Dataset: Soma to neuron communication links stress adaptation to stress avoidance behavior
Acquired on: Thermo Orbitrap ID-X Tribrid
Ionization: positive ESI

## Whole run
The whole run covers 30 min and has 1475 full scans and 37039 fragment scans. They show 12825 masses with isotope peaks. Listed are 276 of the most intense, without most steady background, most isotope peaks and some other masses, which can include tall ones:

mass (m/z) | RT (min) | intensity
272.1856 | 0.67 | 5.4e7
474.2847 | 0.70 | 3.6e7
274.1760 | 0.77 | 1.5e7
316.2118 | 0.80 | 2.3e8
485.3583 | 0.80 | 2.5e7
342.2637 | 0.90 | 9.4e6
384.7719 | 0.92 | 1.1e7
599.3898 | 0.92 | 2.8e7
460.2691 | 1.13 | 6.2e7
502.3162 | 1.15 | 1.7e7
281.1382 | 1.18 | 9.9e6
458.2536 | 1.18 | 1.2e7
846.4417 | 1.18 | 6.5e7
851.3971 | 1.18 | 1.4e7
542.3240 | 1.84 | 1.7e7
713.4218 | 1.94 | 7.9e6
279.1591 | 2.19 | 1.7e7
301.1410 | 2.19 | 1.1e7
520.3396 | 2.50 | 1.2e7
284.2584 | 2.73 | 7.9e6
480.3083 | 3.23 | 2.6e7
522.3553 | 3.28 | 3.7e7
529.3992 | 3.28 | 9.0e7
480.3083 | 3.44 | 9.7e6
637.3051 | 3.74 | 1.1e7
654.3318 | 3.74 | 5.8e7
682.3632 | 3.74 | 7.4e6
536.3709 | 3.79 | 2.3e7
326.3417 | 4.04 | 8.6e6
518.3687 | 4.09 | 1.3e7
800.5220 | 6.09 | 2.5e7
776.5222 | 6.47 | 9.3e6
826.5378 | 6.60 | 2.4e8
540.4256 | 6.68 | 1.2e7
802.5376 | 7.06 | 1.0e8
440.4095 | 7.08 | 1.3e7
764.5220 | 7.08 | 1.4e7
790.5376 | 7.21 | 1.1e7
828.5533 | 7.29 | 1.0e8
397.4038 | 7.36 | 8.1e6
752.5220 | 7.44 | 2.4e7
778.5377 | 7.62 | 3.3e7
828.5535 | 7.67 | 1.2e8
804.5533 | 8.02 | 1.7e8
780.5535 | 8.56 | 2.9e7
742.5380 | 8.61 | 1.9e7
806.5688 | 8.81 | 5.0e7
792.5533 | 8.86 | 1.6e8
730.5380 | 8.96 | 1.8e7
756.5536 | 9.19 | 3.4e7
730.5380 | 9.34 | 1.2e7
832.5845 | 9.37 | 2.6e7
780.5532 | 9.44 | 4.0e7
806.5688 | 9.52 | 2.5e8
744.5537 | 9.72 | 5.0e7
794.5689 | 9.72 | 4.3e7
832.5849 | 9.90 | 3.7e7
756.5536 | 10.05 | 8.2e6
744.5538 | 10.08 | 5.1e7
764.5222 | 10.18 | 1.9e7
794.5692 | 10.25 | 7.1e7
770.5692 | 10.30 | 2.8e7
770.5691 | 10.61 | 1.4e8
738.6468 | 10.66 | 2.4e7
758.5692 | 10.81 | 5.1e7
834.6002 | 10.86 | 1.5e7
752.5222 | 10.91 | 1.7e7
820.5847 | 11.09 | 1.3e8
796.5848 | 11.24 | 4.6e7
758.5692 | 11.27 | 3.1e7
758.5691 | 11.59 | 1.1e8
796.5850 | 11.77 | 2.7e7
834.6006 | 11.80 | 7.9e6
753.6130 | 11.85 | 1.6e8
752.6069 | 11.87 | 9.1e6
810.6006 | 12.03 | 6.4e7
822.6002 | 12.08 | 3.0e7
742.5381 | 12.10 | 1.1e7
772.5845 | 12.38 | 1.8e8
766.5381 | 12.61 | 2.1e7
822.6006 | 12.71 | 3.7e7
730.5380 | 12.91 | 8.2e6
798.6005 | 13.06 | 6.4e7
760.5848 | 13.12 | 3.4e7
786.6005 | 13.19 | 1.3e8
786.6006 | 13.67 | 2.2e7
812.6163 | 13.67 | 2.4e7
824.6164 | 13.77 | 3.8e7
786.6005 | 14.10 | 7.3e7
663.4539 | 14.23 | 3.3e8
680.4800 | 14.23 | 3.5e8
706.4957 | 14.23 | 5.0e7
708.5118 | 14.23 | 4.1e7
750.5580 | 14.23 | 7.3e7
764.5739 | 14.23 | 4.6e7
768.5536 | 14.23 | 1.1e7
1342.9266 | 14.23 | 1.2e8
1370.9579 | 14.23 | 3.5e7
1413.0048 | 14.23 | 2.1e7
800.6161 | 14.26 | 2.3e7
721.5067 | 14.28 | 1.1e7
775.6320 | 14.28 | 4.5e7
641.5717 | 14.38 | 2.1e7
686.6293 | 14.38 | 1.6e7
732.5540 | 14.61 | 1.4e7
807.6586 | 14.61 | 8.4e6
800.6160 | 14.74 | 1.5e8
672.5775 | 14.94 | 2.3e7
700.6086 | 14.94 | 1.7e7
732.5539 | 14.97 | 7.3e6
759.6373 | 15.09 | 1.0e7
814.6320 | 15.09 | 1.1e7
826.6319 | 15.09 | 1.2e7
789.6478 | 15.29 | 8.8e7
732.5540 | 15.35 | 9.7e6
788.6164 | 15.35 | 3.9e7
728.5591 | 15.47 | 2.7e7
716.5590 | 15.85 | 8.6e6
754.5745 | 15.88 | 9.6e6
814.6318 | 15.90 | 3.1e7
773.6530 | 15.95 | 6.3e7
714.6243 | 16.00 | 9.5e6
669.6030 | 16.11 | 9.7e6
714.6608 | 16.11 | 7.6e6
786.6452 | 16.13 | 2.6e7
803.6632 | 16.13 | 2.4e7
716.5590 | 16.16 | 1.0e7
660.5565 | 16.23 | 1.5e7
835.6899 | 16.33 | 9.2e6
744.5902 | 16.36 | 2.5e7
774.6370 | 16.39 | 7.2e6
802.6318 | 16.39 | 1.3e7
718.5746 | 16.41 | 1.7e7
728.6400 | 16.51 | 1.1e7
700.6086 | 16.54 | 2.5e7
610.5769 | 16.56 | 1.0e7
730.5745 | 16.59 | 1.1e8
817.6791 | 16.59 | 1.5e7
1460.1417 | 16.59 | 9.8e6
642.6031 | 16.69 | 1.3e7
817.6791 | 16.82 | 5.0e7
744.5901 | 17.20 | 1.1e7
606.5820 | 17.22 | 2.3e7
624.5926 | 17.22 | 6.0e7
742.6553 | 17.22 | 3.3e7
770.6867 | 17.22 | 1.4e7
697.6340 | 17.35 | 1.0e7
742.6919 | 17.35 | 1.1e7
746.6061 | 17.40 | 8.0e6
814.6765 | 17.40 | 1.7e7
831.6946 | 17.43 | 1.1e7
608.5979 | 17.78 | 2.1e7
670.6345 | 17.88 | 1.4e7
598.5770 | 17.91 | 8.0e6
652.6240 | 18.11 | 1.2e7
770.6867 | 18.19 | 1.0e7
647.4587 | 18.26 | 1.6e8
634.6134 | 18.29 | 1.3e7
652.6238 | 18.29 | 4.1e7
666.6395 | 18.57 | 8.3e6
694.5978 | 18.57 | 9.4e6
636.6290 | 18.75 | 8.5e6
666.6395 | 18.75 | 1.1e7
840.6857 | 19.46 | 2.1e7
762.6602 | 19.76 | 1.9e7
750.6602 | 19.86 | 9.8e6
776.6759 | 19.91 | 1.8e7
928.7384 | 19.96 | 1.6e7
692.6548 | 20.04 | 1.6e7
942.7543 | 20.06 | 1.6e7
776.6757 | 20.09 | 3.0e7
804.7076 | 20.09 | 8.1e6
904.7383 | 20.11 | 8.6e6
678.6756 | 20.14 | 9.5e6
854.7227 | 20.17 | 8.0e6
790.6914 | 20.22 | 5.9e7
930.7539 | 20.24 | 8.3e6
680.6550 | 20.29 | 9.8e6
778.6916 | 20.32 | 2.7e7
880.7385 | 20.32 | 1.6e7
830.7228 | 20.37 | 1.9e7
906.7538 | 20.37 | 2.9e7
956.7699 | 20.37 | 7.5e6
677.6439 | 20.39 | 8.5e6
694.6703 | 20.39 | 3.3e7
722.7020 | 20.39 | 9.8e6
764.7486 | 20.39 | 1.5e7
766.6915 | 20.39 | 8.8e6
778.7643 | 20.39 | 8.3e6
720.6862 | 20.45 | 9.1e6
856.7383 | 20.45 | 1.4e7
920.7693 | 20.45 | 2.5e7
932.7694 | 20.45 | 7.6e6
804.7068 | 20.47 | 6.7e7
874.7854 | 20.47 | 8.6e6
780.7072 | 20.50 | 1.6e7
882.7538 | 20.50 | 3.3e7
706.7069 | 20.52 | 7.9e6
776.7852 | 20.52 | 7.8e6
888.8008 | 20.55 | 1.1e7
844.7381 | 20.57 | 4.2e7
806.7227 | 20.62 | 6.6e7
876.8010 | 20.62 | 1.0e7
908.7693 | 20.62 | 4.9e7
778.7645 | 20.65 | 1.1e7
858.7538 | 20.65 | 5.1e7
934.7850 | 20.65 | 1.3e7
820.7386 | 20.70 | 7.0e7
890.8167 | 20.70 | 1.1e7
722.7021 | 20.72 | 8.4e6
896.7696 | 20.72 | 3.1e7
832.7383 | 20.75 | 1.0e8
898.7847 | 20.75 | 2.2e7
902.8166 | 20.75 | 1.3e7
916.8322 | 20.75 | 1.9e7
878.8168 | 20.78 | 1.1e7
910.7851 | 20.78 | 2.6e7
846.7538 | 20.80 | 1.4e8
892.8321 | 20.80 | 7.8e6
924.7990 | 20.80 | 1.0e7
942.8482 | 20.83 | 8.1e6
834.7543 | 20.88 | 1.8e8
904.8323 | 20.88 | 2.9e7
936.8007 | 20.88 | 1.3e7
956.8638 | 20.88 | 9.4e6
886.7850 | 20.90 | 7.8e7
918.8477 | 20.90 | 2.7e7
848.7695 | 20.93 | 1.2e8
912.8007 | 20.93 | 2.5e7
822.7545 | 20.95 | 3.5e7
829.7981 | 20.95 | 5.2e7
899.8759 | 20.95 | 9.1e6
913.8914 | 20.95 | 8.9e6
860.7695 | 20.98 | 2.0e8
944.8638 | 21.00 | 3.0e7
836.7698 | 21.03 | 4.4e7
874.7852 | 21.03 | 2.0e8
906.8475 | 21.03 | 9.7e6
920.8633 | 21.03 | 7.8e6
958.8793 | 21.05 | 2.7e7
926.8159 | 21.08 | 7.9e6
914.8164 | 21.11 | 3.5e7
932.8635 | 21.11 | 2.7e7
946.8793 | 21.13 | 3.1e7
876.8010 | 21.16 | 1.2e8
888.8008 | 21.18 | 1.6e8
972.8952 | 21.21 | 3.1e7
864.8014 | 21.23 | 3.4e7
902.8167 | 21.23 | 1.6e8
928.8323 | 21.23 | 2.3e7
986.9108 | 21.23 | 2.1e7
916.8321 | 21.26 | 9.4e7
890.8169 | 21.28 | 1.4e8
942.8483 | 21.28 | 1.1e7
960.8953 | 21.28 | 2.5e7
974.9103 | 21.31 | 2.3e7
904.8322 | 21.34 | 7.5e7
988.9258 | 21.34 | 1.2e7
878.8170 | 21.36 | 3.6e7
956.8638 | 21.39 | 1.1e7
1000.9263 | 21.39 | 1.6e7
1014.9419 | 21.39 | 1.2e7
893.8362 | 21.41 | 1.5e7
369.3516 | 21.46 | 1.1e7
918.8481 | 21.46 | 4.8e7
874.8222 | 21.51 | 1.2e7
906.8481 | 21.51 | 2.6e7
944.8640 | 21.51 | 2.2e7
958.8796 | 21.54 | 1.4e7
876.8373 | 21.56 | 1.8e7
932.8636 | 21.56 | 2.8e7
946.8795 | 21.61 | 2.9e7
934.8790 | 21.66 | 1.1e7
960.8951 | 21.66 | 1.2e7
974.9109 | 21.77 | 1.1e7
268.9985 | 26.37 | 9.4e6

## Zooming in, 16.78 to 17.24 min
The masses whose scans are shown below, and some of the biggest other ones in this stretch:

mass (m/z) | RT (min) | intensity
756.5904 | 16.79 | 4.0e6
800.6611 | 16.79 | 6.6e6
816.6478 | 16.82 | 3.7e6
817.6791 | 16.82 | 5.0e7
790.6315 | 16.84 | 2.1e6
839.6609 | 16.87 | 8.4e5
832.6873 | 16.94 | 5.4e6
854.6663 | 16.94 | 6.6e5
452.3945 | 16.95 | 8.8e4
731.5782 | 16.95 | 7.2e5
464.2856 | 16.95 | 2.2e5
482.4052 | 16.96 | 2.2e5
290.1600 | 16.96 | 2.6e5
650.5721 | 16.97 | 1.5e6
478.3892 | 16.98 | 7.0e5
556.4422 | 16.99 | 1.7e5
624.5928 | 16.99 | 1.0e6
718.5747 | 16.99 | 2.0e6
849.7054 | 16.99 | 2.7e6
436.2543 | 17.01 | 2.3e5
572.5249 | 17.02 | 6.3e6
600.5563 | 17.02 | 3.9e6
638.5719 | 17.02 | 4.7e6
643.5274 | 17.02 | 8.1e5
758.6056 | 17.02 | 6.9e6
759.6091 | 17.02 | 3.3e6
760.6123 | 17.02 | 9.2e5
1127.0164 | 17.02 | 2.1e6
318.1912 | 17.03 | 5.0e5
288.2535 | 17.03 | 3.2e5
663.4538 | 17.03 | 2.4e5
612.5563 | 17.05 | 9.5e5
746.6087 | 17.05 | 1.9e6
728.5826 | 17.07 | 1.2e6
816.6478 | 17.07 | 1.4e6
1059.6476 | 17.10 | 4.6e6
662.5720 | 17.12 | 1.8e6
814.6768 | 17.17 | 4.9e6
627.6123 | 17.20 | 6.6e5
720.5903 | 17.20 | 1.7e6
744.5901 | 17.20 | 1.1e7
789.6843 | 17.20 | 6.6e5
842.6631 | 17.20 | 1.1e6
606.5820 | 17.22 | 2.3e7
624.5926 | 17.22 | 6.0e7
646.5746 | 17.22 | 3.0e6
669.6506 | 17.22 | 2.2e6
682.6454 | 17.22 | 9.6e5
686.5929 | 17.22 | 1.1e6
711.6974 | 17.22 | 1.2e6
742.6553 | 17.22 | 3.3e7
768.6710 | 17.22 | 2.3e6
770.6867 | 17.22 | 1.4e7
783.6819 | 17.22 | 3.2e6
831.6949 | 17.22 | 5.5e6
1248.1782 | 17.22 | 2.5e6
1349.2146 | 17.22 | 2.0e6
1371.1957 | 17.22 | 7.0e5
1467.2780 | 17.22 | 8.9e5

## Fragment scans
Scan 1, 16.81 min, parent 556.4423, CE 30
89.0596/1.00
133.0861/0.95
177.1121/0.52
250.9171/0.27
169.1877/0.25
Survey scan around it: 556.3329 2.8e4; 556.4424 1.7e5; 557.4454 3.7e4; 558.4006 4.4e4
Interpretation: [M+NH4]+ of C28H58O9; probably Octaethylene glycol monododecyl ether, CCCCCCCCCCCCOCCOCCOCCOCCOCCOCCOCCOCCO or a near isomer. Class: Organooxygen compounds.

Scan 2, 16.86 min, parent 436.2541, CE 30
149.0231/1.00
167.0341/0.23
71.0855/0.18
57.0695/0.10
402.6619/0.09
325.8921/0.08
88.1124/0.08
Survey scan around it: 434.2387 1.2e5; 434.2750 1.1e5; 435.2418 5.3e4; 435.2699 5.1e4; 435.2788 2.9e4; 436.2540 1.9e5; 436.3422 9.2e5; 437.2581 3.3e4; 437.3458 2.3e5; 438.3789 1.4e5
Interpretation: Small ions: 88.1124 C5H14N+, 71.0855 C5H11+, 57.0695 C4H9+. Formula: undetermined. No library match. The spectrum may be mixed.

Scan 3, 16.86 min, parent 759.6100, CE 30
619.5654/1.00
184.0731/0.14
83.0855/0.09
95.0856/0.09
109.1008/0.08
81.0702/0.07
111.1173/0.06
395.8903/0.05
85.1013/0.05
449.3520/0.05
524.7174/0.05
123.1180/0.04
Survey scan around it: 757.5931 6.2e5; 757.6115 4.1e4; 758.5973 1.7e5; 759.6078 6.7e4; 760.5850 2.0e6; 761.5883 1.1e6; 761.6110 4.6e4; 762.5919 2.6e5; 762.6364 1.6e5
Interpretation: Best ion formula, uncertain: C43H85NO7P+. The selected precursor is its M+1 isotope peak.

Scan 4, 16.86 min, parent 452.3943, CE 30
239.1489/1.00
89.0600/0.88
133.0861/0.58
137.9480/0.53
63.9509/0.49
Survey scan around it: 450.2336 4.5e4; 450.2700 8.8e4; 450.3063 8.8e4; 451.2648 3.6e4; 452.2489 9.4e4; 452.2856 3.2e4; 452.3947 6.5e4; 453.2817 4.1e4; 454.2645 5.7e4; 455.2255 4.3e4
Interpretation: Best ion formula, uncertain: C24H54NO6+. The spectrum may be mixed.
Structure candidates for C24H50O6 [M+NH4]+, most likely first:
- 26% CCCCCCCCCCCCCCOCCOCCOCCOCCOCCO
- 74% something else

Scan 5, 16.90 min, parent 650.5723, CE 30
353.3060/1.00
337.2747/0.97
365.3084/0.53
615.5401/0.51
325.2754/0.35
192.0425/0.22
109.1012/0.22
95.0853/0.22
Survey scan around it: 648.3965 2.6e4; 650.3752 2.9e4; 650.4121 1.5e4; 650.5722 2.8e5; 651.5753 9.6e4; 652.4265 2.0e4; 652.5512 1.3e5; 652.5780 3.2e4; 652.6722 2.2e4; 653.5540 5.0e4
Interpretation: Fragments: 109.1012 C8H13+, 95.0853 C7H11+. Composition C40H76NO5+; not identified further.

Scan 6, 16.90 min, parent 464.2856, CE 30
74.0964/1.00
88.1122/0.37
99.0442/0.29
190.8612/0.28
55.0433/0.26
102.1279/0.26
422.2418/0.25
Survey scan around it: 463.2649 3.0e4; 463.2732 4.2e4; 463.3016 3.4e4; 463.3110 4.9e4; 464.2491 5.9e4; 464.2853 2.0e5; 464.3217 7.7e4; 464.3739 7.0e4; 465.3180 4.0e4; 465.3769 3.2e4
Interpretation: Best ion formula, uncertain: C22H42NO9+. Another ion of the same compound would help confirm this. The spectrum may be mixed.

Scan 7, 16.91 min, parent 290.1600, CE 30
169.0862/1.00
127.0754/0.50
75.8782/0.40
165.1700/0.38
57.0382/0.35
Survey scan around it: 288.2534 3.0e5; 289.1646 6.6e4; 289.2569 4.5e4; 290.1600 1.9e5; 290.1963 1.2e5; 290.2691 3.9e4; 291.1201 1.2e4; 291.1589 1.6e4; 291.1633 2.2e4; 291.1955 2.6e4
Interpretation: C13H24NO6+; most likely C13H20O6 as [M+NH4]+. No structure assigned. A better scan would help confirm this.

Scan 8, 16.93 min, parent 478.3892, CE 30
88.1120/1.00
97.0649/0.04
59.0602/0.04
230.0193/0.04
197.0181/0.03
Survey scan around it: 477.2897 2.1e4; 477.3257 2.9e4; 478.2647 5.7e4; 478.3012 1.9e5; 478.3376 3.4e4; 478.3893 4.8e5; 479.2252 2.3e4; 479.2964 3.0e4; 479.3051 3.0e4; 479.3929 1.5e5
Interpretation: Best ion formula, uncertain: C29H52NO4+.

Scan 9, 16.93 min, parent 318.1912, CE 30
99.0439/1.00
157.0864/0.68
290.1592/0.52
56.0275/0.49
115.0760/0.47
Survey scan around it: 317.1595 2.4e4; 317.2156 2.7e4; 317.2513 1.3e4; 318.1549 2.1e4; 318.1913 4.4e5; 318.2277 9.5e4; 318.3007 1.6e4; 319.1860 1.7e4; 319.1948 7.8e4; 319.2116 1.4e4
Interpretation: Neutral losses: C2H4 to 290.1592. Best ion formula, uncertain: C15H28NO6+.

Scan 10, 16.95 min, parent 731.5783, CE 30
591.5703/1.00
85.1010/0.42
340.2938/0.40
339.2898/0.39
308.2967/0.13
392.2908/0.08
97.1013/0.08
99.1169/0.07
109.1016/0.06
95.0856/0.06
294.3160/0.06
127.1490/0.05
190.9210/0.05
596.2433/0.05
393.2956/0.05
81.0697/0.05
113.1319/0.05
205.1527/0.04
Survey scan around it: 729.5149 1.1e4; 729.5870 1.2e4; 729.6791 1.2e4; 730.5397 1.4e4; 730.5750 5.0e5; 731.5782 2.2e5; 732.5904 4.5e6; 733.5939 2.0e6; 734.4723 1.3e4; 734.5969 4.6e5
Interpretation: Composition C41H81NO7P+; not identified further. Class: Glycerophospholipids. The selected precursor is its M+1 isotope peak.

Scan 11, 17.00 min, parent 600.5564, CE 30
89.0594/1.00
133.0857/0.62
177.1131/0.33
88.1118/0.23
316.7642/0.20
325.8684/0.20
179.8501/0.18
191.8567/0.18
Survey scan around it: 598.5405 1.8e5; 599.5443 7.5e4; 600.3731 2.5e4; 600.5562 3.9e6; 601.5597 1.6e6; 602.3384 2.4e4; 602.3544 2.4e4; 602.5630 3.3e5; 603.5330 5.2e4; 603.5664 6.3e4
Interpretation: Best ion formula, uncertain: C36H74NO5+. A better scan would help confirm this.

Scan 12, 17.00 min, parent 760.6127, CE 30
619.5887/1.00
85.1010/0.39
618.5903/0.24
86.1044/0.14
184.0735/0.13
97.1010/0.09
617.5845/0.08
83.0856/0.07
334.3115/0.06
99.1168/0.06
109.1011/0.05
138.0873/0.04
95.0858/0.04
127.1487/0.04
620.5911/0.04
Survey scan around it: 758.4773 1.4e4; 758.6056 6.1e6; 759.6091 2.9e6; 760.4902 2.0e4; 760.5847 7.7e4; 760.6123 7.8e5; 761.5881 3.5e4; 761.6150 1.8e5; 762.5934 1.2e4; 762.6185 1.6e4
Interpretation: Best ion formula, uncertain: C43H85NO7P+. The selected precursor is its M+2 isotope peak.

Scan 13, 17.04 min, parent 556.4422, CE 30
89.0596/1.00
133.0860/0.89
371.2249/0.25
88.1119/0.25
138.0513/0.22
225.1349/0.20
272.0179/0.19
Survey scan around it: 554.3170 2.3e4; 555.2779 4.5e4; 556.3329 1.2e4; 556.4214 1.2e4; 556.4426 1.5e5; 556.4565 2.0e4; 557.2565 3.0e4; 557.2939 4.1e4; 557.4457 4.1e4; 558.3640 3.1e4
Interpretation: Composition C28H62NO9+; not identified further.

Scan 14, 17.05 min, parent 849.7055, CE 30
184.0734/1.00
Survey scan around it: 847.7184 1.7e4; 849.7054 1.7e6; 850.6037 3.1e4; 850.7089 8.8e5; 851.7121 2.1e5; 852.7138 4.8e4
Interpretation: Composition C47H98N2O8P+; not identified further.

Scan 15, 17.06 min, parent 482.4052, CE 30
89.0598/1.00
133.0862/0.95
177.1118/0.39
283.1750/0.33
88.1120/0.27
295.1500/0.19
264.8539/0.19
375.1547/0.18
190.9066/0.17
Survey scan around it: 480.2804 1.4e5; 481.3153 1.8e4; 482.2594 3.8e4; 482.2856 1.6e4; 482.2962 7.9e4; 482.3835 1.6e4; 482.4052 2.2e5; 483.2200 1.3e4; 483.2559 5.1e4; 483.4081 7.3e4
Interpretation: Composition C25H56NO7+; not identified further.

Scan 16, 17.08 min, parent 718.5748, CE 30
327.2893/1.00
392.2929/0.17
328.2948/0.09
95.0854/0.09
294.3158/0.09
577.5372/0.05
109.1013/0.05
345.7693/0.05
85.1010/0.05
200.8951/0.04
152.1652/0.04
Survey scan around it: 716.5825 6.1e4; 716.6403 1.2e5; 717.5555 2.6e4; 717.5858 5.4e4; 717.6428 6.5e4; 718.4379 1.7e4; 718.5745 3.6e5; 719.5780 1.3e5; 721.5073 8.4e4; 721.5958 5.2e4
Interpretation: C40H81NO7P+; most likely C40H80NO7P as [M+H]+. No structure assigned. Class: Glycerophospholipids.

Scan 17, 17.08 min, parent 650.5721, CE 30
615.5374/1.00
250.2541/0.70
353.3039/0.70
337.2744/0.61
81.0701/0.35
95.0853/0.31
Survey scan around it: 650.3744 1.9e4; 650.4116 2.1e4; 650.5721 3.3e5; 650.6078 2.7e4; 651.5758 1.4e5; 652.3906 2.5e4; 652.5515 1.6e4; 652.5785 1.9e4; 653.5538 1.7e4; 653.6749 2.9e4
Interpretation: Assigned product ions: 353.3039 C22H41O3+, 81.0701 C6H9+. Fragments are those of a diacylglycerol. Mass fits DG 18:2_19:1, C40H72O5, as [M+NH4]+.

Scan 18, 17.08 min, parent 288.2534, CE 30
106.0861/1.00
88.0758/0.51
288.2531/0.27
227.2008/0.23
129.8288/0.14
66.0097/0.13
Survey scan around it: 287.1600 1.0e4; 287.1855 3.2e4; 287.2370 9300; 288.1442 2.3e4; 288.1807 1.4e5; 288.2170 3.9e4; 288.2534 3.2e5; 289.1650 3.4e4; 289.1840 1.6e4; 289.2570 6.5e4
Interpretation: Assigned ions: 227.2008 C14H27O2+, 106.0861 C4H12NO2+, 88.0758 C4H10NO+. [M+H]+ of C16H33NO3: Lauryl diethanolamide, CCCCCCCCCCCC(=O)N(CCO)CCO, or an isomer much like it. Class: Fatty Acyls.
Structure candidates for C16H33NO3 [M+H]+, most likely first:
- 16% Lauryl diethanolamide, CCCCCCCCCCCC(=O)N(CCO)CCO
- 84% something else

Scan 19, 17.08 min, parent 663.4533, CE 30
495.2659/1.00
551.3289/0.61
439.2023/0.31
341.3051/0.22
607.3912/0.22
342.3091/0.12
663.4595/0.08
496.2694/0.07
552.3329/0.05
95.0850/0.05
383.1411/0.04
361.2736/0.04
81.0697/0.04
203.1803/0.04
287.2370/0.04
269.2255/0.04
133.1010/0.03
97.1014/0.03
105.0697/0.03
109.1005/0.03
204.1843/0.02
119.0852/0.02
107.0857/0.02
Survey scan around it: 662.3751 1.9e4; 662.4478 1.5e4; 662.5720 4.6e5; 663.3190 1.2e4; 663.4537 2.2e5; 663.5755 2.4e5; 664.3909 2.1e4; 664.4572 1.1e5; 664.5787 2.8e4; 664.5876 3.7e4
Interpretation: C42H63O4P, [M+H]+: Tris(2,4-di-tert-butylphenyl)phosphate or an isomer (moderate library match). C(C)(C)(C)c1ccc(OP(=O)(Oc2ccc(C(C)(C)C)cc2C(C)(C)C)Oc2ccc(C(C)(C)C)cc2C(C)(C)C)c(C(C)(C)C)c1

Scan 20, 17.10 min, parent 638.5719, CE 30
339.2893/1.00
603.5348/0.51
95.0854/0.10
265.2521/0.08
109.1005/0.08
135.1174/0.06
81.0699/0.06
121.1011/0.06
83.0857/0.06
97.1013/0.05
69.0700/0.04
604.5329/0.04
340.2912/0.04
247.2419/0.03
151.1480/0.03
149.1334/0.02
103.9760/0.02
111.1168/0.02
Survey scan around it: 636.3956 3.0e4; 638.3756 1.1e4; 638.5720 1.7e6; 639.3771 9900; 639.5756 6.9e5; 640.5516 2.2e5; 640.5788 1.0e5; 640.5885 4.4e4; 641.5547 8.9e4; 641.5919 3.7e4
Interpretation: Fragment formulas: 603.5348 C39H71O4+, 339.2893 C21H39O3+. Lipid: DG 18:1_18:1 (C39H72O5, [M+NH4]+).

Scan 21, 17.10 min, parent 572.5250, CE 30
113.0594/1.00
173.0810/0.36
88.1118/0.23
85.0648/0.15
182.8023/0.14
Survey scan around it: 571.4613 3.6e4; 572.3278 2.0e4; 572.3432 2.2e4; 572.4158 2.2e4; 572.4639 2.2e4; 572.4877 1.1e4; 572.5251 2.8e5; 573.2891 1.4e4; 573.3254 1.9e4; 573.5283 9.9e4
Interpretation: Fragment formulas: 173.0810 C8H13O4+, 113.0594 C6H9O2+, 88.1118 C5H14N+, 85.0648 C5H9O+. Best ion formula, uncertain: C34H70NO5+.

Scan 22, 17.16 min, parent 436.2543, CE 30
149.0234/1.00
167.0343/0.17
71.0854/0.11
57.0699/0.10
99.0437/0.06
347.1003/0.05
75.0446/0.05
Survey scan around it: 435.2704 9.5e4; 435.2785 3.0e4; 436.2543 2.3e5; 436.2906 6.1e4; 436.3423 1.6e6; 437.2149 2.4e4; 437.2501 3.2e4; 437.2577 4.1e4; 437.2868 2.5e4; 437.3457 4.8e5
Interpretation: Small ions: 99.0437 C5H7O2+, 71.0854 C5H11+, 57.0699 C4H9+. Formula: undetermined. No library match. The spectrum may be mixed.

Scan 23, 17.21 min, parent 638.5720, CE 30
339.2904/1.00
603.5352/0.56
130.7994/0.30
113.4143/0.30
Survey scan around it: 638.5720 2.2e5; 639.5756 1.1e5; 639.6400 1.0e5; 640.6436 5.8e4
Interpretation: Neutral losses: H2O + NH3 to 603.5352. Composition C39H76NO5+; not identified further.

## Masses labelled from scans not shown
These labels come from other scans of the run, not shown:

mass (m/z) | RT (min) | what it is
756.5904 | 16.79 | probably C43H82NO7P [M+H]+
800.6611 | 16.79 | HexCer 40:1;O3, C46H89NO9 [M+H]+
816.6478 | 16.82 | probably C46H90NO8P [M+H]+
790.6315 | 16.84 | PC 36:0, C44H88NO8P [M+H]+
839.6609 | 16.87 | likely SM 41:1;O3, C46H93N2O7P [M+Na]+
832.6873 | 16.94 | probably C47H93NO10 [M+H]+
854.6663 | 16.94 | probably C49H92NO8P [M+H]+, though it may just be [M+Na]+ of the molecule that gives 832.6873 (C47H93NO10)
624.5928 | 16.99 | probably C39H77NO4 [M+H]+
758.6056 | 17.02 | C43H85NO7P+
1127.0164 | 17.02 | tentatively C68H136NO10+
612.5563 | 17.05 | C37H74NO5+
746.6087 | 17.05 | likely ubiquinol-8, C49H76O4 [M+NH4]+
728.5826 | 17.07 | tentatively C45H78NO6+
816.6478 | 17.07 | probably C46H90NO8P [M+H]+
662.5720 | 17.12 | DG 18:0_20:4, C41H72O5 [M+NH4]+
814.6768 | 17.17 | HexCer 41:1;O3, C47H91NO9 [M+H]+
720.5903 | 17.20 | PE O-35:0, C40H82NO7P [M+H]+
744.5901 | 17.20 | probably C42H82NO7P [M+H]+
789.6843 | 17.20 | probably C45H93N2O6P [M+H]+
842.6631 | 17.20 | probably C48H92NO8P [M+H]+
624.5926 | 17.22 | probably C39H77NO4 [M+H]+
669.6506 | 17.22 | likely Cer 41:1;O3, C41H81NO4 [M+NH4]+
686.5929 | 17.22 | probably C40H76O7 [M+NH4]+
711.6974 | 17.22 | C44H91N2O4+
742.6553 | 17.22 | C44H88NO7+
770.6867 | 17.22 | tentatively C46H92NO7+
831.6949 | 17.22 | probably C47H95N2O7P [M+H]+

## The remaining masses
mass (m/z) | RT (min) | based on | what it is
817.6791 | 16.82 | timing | probably [M+H]+ of the molecule that gives 839.6609 (likely SM 41:1;O3)
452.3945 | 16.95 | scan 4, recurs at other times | tentatively C24H54NO6+ (the spectrum may be mixed) (perhaps background, or a peak's tail)
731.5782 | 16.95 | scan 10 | perhaps an isotope peak of C41H81NO7P+
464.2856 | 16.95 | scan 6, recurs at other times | tentatively C22H42NO9+ (the spectrum may be mixed) (perhaps background, or a peak's tail)
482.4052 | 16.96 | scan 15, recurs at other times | C25H56NO7+ (perhaps background, or a peak's tail)
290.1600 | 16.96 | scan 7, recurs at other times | probably C13H20O6 [M+NH4]+ (perhaps background, or a peak's tail)
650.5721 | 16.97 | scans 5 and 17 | DG 18:2_19:1, C40H72O5 [M+NH4]+
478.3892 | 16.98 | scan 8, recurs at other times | tentatively C29H52NO4+ (perhaps background, or a peak's tail)
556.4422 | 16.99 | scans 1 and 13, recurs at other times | likely Octaethylene glycol monododecyl ether or an isomer, C28H58O9 [M+NH4]+, usually a lab contaminant (perhaps background, or a peak's tail)
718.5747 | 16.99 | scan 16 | probably C40H80NO7P [M+H]+
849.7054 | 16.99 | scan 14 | C47H98N2O8P+
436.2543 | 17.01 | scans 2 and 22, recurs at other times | not assigned (perhaps background, or a peak's tail)
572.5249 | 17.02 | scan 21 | tentatively C34H70NO5+
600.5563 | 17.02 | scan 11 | tentatively C36H74NO5+
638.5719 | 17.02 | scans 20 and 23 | DG 18:1_18:1, C39H72O5 [M+NH4]+
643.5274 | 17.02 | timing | probably [M+Na]+ of the molecule that gives 638.5719 (DG 18:1_18:1)
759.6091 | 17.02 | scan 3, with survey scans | probably an isotope peak of 758.6056
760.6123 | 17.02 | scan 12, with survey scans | probably an isotope peak of 758.6056
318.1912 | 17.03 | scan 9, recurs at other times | tentatively C15H28NO6+ (perhaps background, or a peak's tail)
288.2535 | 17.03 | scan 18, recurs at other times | Lauryl diethanolamide or an isomer, C16H33NO3 [M+H]+, usually a lab contaminant (perhaps background, or a peak's tail)
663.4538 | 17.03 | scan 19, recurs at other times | tentatively Tris(2,4-di-tert-butylphenyl)phosphate or an isomer, C42H63O4P [M+H]+, usually a lab contaminant (perhaps background, or a peak's tail)
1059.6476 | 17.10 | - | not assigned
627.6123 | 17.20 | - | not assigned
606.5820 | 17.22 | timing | probably [M+H-H2O]+ of the molecule that gives 624.5926 (C39H77NO4)
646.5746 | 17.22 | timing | probably [M+Na]+ of the molecule that gives 624.5926 (C39H77NO4)
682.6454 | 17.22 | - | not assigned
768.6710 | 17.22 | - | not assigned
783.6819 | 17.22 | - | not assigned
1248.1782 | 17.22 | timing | probably [2M+H]+ of the molecule that gives 624.5926 (C39H77NO4)
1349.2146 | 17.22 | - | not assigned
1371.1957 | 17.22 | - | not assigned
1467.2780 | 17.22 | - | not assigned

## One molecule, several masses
- At 16.87 min, 2 masses probably come from one molecule, likely SM 41:1;O3 (C46H93N2O7P): 839.6609 [M+Na]+ and 817.6791 [M+H]+.
- At 17.02 min, 2 masses probably come from one molecule, DG 18:1_18:1 (C39H72O5): 638.5719 [M+NH4]+ and 643.5274 [M+Na]+.
- At 17.22 min, 4 masses probably come from one molecule, C39H77NO4: 624.5926 [M+H]+, 646.5746 [M+Na]+, 606.5820 [M+H-H2O]+ and 1248.1782 [2M+H]+.